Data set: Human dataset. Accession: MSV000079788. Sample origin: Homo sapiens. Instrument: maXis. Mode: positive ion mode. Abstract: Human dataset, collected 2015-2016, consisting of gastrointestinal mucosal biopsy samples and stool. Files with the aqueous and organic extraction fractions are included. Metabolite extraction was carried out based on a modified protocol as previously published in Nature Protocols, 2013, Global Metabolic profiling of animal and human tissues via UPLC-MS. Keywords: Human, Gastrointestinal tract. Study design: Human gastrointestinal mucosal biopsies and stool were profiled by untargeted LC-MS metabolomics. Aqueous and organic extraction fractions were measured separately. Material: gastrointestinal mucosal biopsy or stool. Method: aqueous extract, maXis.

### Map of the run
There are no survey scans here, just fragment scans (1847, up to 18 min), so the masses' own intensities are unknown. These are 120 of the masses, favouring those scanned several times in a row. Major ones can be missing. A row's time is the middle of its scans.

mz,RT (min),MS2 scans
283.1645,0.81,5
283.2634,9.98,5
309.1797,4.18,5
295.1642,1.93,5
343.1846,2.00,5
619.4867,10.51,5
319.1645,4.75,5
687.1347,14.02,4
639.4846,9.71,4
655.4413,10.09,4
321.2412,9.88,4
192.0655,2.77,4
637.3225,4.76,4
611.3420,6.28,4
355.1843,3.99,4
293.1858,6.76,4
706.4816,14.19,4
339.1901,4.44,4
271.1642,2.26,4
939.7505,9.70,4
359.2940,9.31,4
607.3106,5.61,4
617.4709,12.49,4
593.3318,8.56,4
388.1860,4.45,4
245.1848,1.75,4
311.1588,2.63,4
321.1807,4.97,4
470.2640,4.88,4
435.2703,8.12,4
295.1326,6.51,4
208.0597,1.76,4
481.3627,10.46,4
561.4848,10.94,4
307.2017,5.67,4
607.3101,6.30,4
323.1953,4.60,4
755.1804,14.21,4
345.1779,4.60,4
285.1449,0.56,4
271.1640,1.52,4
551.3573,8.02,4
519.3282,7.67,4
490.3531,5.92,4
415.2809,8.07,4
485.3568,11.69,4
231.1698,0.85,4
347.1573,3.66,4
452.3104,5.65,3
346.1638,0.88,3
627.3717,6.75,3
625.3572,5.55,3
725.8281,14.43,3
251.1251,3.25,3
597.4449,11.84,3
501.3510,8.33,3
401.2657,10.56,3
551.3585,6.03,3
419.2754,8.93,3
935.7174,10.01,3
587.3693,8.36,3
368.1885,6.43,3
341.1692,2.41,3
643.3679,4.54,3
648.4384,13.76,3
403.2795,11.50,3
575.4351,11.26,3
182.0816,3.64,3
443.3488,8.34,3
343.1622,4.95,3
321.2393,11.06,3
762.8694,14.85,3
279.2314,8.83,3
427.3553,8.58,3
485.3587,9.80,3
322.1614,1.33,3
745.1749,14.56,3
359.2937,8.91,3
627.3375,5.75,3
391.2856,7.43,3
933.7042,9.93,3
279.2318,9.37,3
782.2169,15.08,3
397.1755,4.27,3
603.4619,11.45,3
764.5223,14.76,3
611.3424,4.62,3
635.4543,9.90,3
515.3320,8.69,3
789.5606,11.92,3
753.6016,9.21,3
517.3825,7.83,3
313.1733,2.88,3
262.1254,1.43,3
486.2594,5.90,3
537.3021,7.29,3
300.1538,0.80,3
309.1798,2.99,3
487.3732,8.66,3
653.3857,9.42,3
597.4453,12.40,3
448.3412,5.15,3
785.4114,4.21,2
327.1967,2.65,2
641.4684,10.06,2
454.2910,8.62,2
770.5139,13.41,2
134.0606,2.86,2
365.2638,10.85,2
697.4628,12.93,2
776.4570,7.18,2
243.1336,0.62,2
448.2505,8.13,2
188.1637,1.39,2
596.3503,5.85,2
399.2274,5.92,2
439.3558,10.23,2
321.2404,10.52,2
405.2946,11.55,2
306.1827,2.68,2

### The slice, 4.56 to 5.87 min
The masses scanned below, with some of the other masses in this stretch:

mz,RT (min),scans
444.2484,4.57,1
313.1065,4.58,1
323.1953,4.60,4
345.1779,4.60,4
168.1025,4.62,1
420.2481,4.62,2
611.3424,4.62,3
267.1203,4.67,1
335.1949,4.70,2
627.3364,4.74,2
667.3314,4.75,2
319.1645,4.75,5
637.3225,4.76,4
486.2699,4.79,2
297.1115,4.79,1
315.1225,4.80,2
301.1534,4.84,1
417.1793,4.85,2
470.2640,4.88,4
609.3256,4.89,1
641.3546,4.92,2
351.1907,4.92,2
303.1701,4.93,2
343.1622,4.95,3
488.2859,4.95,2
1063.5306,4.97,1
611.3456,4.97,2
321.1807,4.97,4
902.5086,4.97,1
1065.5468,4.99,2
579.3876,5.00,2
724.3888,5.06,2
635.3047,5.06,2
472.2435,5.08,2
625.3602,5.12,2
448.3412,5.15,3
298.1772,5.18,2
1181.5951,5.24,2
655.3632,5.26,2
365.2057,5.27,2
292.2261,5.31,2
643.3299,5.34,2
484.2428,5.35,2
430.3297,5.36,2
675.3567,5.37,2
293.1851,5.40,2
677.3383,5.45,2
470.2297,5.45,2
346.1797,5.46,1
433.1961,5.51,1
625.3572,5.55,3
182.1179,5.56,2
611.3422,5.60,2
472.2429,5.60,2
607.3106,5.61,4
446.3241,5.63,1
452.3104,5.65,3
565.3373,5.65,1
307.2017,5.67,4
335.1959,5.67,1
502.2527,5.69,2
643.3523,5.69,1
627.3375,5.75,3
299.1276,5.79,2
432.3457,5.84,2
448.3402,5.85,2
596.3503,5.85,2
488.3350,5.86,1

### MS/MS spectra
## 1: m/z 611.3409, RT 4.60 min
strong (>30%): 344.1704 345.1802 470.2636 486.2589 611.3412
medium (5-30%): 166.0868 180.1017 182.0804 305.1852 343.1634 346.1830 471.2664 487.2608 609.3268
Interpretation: Ion C33H47N4O7+, likely [M+H]+ of C33H46N4O7; structure open. Estimated probability 0.79. Likely class: Tetrapyrroles and derivatives. This scan alone may not settle the call.

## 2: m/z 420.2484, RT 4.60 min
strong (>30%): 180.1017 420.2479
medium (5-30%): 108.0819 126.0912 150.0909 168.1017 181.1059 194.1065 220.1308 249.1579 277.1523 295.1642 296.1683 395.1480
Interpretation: Best ion formula, uncertain: C22H34N3O5+. Estimated probability 0.75.

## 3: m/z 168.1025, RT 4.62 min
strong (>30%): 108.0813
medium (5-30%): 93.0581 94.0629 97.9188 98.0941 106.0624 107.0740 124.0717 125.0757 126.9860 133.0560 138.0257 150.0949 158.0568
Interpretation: Precursor loses C2H4O2 to 108.0813. Ion C9H14NO2+, likely [M+H]+ of C9H13NO2; structure open. Estimated probability 0.82.

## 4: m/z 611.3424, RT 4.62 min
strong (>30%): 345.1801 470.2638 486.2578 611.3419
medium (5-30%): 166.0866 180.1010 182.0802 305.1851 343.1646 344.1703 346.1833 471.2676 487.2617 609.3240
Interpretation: Ion C33H47N4O7+, likely [M+H]+ of C33H46N4O7; structure open. Estimated probability 0.78. Likely class: Tetrapyrroles and derivatives. This scan alone may not settle the call.

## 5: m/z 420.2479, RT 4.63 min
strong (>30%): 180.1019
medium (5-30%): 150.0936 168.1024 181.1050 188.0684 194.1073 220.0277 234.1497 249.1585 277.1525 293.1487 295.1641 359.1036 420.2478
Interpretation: Fragment formulas: 295.1641 C15H23N2O4+, 180.1019 C10H14NO2+. Best ion formula, uncertain: C22H34N3O5+. Estimated probability 0.59.

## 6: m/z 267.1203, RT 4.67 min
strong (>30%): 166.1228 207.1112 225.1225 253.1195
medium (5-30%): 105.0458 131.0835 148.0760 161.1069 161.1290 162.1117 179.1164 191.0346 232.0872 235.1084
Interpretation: Best ion formula, uncertain: C14H19O5+. This scan alone may not settle the call. Some main peaks are unassigned, so the spectrum may be mixed.

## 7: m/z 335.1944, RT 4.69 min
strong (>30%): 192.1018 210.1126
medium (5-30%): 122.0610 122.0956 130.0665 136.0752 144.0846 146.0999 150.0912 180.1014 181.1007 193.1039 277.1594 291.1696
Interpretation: Ion C18H27N2O4+, likely [M+H]+ of C18H26N2O4; structure open. This scan alone may not settle the call. Estimated probability 0.73.

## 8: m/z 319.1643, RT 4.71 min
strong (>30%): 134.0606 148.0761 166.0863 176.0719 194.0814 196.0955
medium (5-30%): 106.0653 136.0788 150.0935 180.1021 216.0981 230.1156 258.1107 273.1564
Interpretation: Ion C17H23N2O4+, likely [M+H]+ of C17H22N2O4; structure open. Estimated probability 0.88.

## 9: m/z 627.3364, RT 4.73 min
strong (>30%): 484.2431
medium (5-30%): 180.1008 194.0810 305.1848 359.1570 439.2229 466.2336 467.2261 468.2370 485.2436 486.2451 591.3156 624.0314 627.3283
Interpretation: Assigned product ions: 591.3156 C33H43N4O6+, 484.2431 C26H34N3O6+, 466.2336 C26H32N3O5+, 359.1570 C14H23N4O7+, 305.1848 C17H25N2O3+, 194.0810 C10H12NO3+. Ion C33H47N4O8+, likely [M+H]+ of C33H46N4O8; structure open. Estimated probability 0.84. Likely class: Tetrapyrroles and derivatives.

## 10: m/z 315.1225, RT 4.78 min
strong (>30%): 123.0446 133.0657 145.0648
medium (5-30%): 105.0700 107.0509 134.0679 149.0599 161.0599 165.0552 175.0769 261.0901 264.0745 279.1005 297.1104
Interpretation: Assigned product ions: 133.0657 C9H9O+, 123.0446 C7H7O2+. Ion C18H19O5+, likely [M+H]+ of C18H18O5; structure open. Estimated probability 0.92. Likely class: Furanoid lignans.
Structure candidates for C18H18O5 [M+H]+, most likely first:
0.21 5-Hydroxyenterolactone, O=C1OCC(Cc2cccc(O)c2)C1Cc1cc(O)cc(O)c1
0.10 4'-Hydroxyenterolactone, O=C1OCC(Cc2ccc(O)c(O)c2)C1Cc1cccc(O)c1
0.08 4-Hydroxyenterolactone, O=C1OCC(Cc2cccc(O)c2)C1Cc1ccc(O)c(O)c1
0.04 2-Hydroxyenterolactone, O=C1OCC(Cc2cccc(O)c2)C1Cc1cccc(O)c1O
0.04 6-Hydroxyenterolactone, O=C1OCC(Cc2cccc(O)c2)C1Cc1cc(O)ccc1O
0.53 none of these

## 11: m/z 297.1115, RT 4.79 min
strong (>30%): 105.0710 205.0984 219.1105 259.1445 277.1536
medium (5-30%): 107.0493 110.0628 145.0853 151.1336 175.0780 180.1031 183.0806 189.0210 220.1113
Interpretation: Best ion formula, uncertain: C18H17O4+. This ion alone may not settle the call. Some main peaks are unassigned, so the spectrum may be mixed.

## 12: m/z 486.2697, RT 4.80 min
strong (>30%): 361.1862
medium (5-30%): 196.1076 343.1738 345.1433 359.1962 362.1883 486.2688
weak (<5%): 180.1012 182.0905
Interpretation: Unassigned.

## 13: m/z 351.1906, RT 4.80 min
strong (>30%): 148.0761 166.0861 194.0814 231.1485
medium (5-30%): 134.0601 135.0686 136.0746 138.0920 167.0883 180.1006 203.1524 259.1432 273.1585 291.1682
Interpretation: Assigned ions: 231.1485 C14H19N2O+, 194.0814 C10H12NO3+, 166.0861 C9H12NO2+, 148.0761 C9H10NO+. Best ion formula, uncertain: C18H27N2O5+. Estimated probability 0.64.

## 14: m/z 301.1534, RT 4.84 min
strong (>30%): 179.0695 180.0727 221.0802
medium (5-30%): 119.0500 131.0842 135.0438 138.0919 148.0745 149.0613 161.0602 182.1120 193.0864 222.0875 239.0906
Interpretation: Best ion formula, uncertain: C17H21N2O3+. Possibly formed in the source. Estimated probability 0.61.

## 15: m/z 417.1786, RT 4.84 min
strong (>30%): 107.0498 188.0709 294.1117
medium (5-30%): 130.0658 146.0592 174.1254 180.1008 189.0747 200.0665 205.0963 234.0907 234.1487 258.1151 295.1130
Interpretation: Fragments: 294.1117 C18H16NO3+, 188.0709 C11H10NO2+, 130.0658 C9H8N+, 107.0498 C7H7O+. Ion C25H25N2O4+, likely [M+H]+ of C25H24N2O4; structure open. Estimated probability 0.97.

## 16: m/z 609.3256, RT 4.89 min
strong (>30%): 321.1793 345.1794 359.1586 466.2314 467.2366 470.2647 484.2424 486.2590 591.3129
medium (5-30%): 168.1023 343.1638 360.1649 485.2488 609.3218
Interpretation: Ion C33H45N4O7+, likely [M+H]+ of C33H44N4O7; structure open. Estimated probability 0.93. Likely class: Tetrapyrroles and derivatives.

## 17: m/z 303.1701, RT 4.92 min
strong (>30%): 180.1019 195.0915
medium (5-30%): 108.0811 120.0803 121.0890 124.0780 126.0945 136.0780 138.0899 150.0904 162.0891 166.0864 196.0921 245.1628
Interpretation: Fragment formulas: 180.1019 C10H14NO2+, 166.0864 C9H12NO2+, 150.0904 C9H12NO+, 120.0803 C8H10N+, 108.0811 C7H10N+. Best ion formula, uncertain: C17H23N2O3+. Estimated probability 0.59.

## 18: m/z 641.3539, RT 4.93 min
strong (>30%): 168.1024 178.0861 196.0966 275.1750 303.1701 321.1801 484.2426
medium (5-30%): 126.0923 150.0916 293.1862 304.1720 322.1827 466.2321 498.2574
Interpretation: Best ion formula, uncertain: C34H49N4O8+. This ion alone may not settle the call. Estimated probability 0.84.

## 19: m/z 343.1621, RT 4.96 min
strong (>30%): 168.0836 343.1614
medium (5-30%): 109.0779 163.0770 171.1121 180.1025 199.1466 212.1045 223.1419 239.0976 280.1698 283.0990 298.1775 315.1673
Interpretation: Precursor loses CO to 315.1673. Best ion formula, uncertain: C17H24N2NaO4+. This ion alone may not settle the call.

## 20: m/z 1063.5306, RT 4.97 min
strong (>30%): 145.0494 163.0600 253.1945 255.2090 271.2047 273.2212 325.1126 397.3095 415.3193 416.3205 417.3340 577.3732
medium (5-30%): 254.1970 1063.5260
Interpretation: Tentatively CC(CCC1(O)OC2CC3C4CC=C5CC(OC6OC(CO)C(OC7OC(CO)C(O)C(O)C7OC7OC(CO)C(O)C(O)C7O)C(O)C6O)CCC5(C)C4CCC3(C)C2C1C)COC1OC(CO)C(O)C(O)C1O or a related isomer (C51H84O24, [M+H-H2O]+). Estimated probability 0.51. Likely class: Steroids and steroid derivatives.

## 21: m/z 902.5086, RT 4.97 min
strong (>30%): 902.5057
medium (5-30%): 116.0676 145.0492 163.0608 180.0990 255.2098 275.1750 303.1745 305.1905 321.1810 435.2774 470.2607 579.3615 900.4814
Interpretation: Best ion formula, uncertain: C45H76NO17+. Estimated probability 0.62.

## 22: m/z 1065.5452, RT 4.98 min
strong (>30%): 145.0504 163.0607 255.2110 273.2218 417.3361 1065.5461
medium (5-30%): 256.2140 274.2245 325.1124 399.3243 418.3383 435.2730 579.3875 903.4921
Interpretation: Precursor loses C6H10O5 to 903.4921. Best ion formula, uncertain: C51H83O23+. Estimated probability 0.88. Likely class: Steroids and steroid derivatives. What was isolated is the M+2 isotope of that ion.

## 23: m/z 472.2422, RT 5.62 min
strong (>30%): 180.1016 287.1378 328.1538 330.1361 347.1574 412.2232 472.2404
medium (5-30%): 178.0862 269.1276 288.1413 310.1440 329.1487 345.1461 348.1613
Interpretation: Precursor loses C2H4O2 to 412.2232. Ion C25H34N3O6+, likely [M+H]+ of C25H33N3O6; structure open. Estimated probability 0.86. Likely class: Tetrapyrroles and derivatives. This scan alone may not settle the call.

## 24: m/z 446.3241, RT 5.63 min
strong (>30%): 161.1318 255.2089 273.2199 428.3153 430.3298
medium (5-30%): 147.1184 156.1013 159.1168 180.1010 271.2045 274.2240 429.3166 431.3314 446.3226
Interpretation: Precursor loses H2O to 428.3153. Composition C27H44NO4+; not identified further. Estimated probability 1.00. Likely class: Steroids and steroid derivatives.

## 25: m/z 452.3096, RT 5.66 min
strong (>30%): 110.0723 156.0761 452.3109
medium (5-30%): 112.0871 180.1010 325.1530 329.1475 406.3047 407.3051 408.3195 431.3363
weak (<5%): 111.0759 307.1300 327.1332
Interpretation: Precursor loses CO2 to 408.3195, CH2O2 to 406.3047. Assigned ions: 408.3195 C23H42N3O3+, 406.3047 C23H40N3O3+, 180.1010 C10H14NO2+, 156.0761 C6H10N3O2+, 112.0871 C5H10N3+, 110.0723 C5H8N3+. Best ion formula, uncertain: C24H42N3O5+. Estimated probability 0.57.

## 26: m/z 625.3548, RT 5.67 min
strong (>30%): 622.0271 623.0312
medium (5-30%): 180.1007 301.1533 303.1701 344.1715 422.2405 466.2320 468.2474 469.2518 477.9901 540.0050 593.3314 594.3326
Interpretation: Precursor loses CH4O to 593.3314. Best ion formula, uncertain: C34H49N4O7+. This scan alone may not settle the call. Some main peaks are unassigned, so the spectrum may be mixed.

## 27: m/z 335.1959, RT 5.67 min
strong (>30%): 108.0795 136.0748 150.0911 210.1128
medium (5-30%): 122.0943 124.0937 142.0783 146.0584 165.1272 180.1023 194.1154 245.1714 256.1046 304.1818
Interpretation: Fragment formulas: 210.1128 C11H16NO3+, 180.1023 C10H14NO2+, 165.1272 C11H17O+, 150.0911 C9H12NO+, 136.0748 C8H10NO+. Best ion formula, uncertain: C18H27N2O4+. Estimated probability 0.86.

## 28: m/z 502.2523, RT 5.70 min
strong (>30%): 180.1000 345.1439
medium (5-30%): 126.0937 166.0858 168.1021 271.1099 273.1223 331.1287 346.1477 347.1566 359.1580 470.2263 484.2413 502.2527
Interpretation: Precursor loses H2O to 484.2413, CH4O to 470.2263. Ion C26H36N3O7+, likely [M+H]+ of C26H35N3O7; structure open. This scan alone may not settle the call. Estimated probability 0.76.

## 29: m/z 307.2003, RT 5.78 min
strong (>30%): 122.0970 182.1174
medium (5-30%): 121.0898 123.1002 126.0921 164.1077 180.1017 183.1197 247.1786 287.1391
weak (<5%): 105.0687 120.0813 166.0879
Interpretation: Precursor loses C2H4O2 to 247.1786. Best ion formula, uncertain: C17H27N2O3+. Estimated probability 0.51.

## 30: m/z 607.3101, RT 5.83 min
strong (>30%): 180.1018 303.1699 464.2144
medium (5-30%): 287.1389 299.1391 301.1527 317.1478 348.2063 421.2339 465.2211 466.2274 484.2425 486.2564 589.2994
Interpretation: Precursor loses H2O to 589.2994. Assigned product ions: 303.1699 C17H23N2O3+, 180.1018 C10H14NO2+. Ion C33H43N4O7+, likely [M+H]+ of C33H42N4O7; structure open. Estimated probability 0.90. Likely class: Tetrapyrroles and derivatives.

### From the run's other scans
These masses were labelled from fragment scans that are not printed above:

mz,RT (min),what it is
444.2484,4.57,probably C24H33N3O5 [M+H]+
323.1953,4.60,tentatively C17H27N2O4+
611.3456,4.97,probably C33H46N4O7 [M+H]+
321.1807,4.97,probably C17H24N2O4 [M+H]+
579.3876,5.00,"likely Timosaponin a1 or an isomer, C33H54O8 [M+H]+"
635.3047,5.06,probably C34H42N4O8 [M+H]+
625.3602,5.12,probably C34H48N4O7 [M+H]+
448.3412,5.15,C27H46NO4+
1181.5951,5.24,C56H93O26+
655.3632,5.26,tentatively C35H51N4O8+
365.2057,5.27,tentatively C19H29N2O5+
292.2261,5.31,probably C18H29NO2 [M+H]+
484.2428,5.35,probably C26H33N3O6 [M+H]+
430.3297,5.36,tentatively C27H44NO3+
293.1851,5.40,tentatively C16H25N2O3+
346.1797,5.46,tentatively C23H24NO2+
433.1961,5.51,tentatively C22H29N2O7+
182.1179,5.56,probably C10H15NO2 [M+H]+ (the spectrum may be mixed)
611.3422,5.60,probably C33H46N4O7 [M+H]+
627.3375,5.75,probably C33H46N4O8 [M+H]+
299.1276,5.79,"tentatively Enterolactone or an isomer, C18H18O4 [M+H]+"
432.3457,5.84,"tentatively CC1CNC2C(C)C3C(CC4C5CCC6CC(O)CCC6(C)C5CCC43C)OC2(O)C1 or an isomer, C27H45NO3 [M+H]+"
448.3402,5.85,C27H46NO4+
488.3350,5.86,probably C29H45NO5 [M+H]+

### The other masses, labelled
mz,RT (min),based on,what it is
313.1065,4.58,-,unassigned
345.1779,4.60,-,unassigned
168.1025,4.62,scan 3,probably C9H13NO2 [M+H]+
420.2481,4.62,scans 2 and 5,tentatively C22H34N3O5+
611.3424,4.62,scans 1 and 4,probably C33H46N4O7 [M+H]+
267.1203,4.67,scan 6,tentatively C14H19O5+ (the spectrum may be mixed)
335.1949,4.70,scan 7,probably C18H26N2O4 [M+H]+
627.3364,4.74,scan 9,probably C33H46N4O8 [M+H]+
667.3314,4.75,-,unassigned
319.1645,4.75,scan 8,probably C17H22N2O4 [M+H]+
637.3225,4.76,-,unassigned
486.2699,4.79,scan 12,unassigned
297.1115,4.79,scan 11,tentatively C18H17O4+ (the spectrum may be mixed)
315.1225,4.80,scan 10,probably C18H18O5 [M+H]+
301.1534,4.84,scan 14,tentatively C17H21N2O3+
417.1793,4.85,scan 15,probably C25H24N2O4 [M+H]+
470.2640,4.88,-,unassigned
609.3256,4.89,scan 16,probably C33H44N4O7 [M+H]+
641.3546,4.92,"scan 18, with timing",probably [2M+H]+ of the molecule that gives 321.1807 (C17H24N2O4)
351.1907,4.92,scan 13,tentatively C18H27N2O5+
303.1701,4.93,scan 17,tentatively C17H23N2O3+
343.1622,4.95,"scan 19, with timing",probably [M+Na]+ of the molecule that gives 321.1807 (C17H24N2O4)
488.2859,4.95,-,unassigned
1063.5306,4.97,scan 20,"tentatively CC(CCC1(O)OC2CC3C4CC=C5CC(OC6OC(CO)C(OC7OC(CO)C(O)C(O)C7OC7OC(CO)C(O)C(O)C7O)C(O)C6O)CCC5(C)C4CCC3(C)C2C1C)COC1OC(CO)C(O)C(O)C1O or an isomer, C51H84O24 [M+H-H2O]+"
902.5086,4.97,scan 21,tentatively C45H76NO17+
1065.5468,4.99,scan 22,perhaps an isotope peak of C51H83O23+
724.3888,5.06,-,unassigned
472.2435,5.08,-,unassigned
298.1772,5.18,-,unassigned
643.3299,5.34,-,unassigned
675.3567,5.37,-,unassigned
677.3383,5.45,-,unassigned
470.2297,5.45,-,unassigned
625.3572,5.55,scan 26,tentatively C34H49N4O7+ (the spectrum may be mixed)
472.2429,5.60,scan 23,probably C25H33N3O6 [M+H]+
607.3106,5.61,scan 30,probably C33H42N4O7 [M+H]+
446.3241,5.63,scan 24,C27H44NO4+
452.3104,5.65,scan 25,tentatively C24H42N3O5+
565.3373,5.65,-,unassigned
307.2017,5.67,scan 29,tentatively C17H27N2O3+
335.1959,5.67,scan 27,tentatively C18H27N2O4+
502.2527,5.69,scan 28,probably C26H35N3O7 [M+H]+
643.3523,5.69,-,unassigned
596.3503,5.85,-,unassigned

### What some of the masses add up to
- At 4.97 min, 3 masses probably come from one molecule, C17H24N2O4: 321.1807 [M+H]+, 343.1622 [M+Na]+ and 641.3546 [2M+H]+.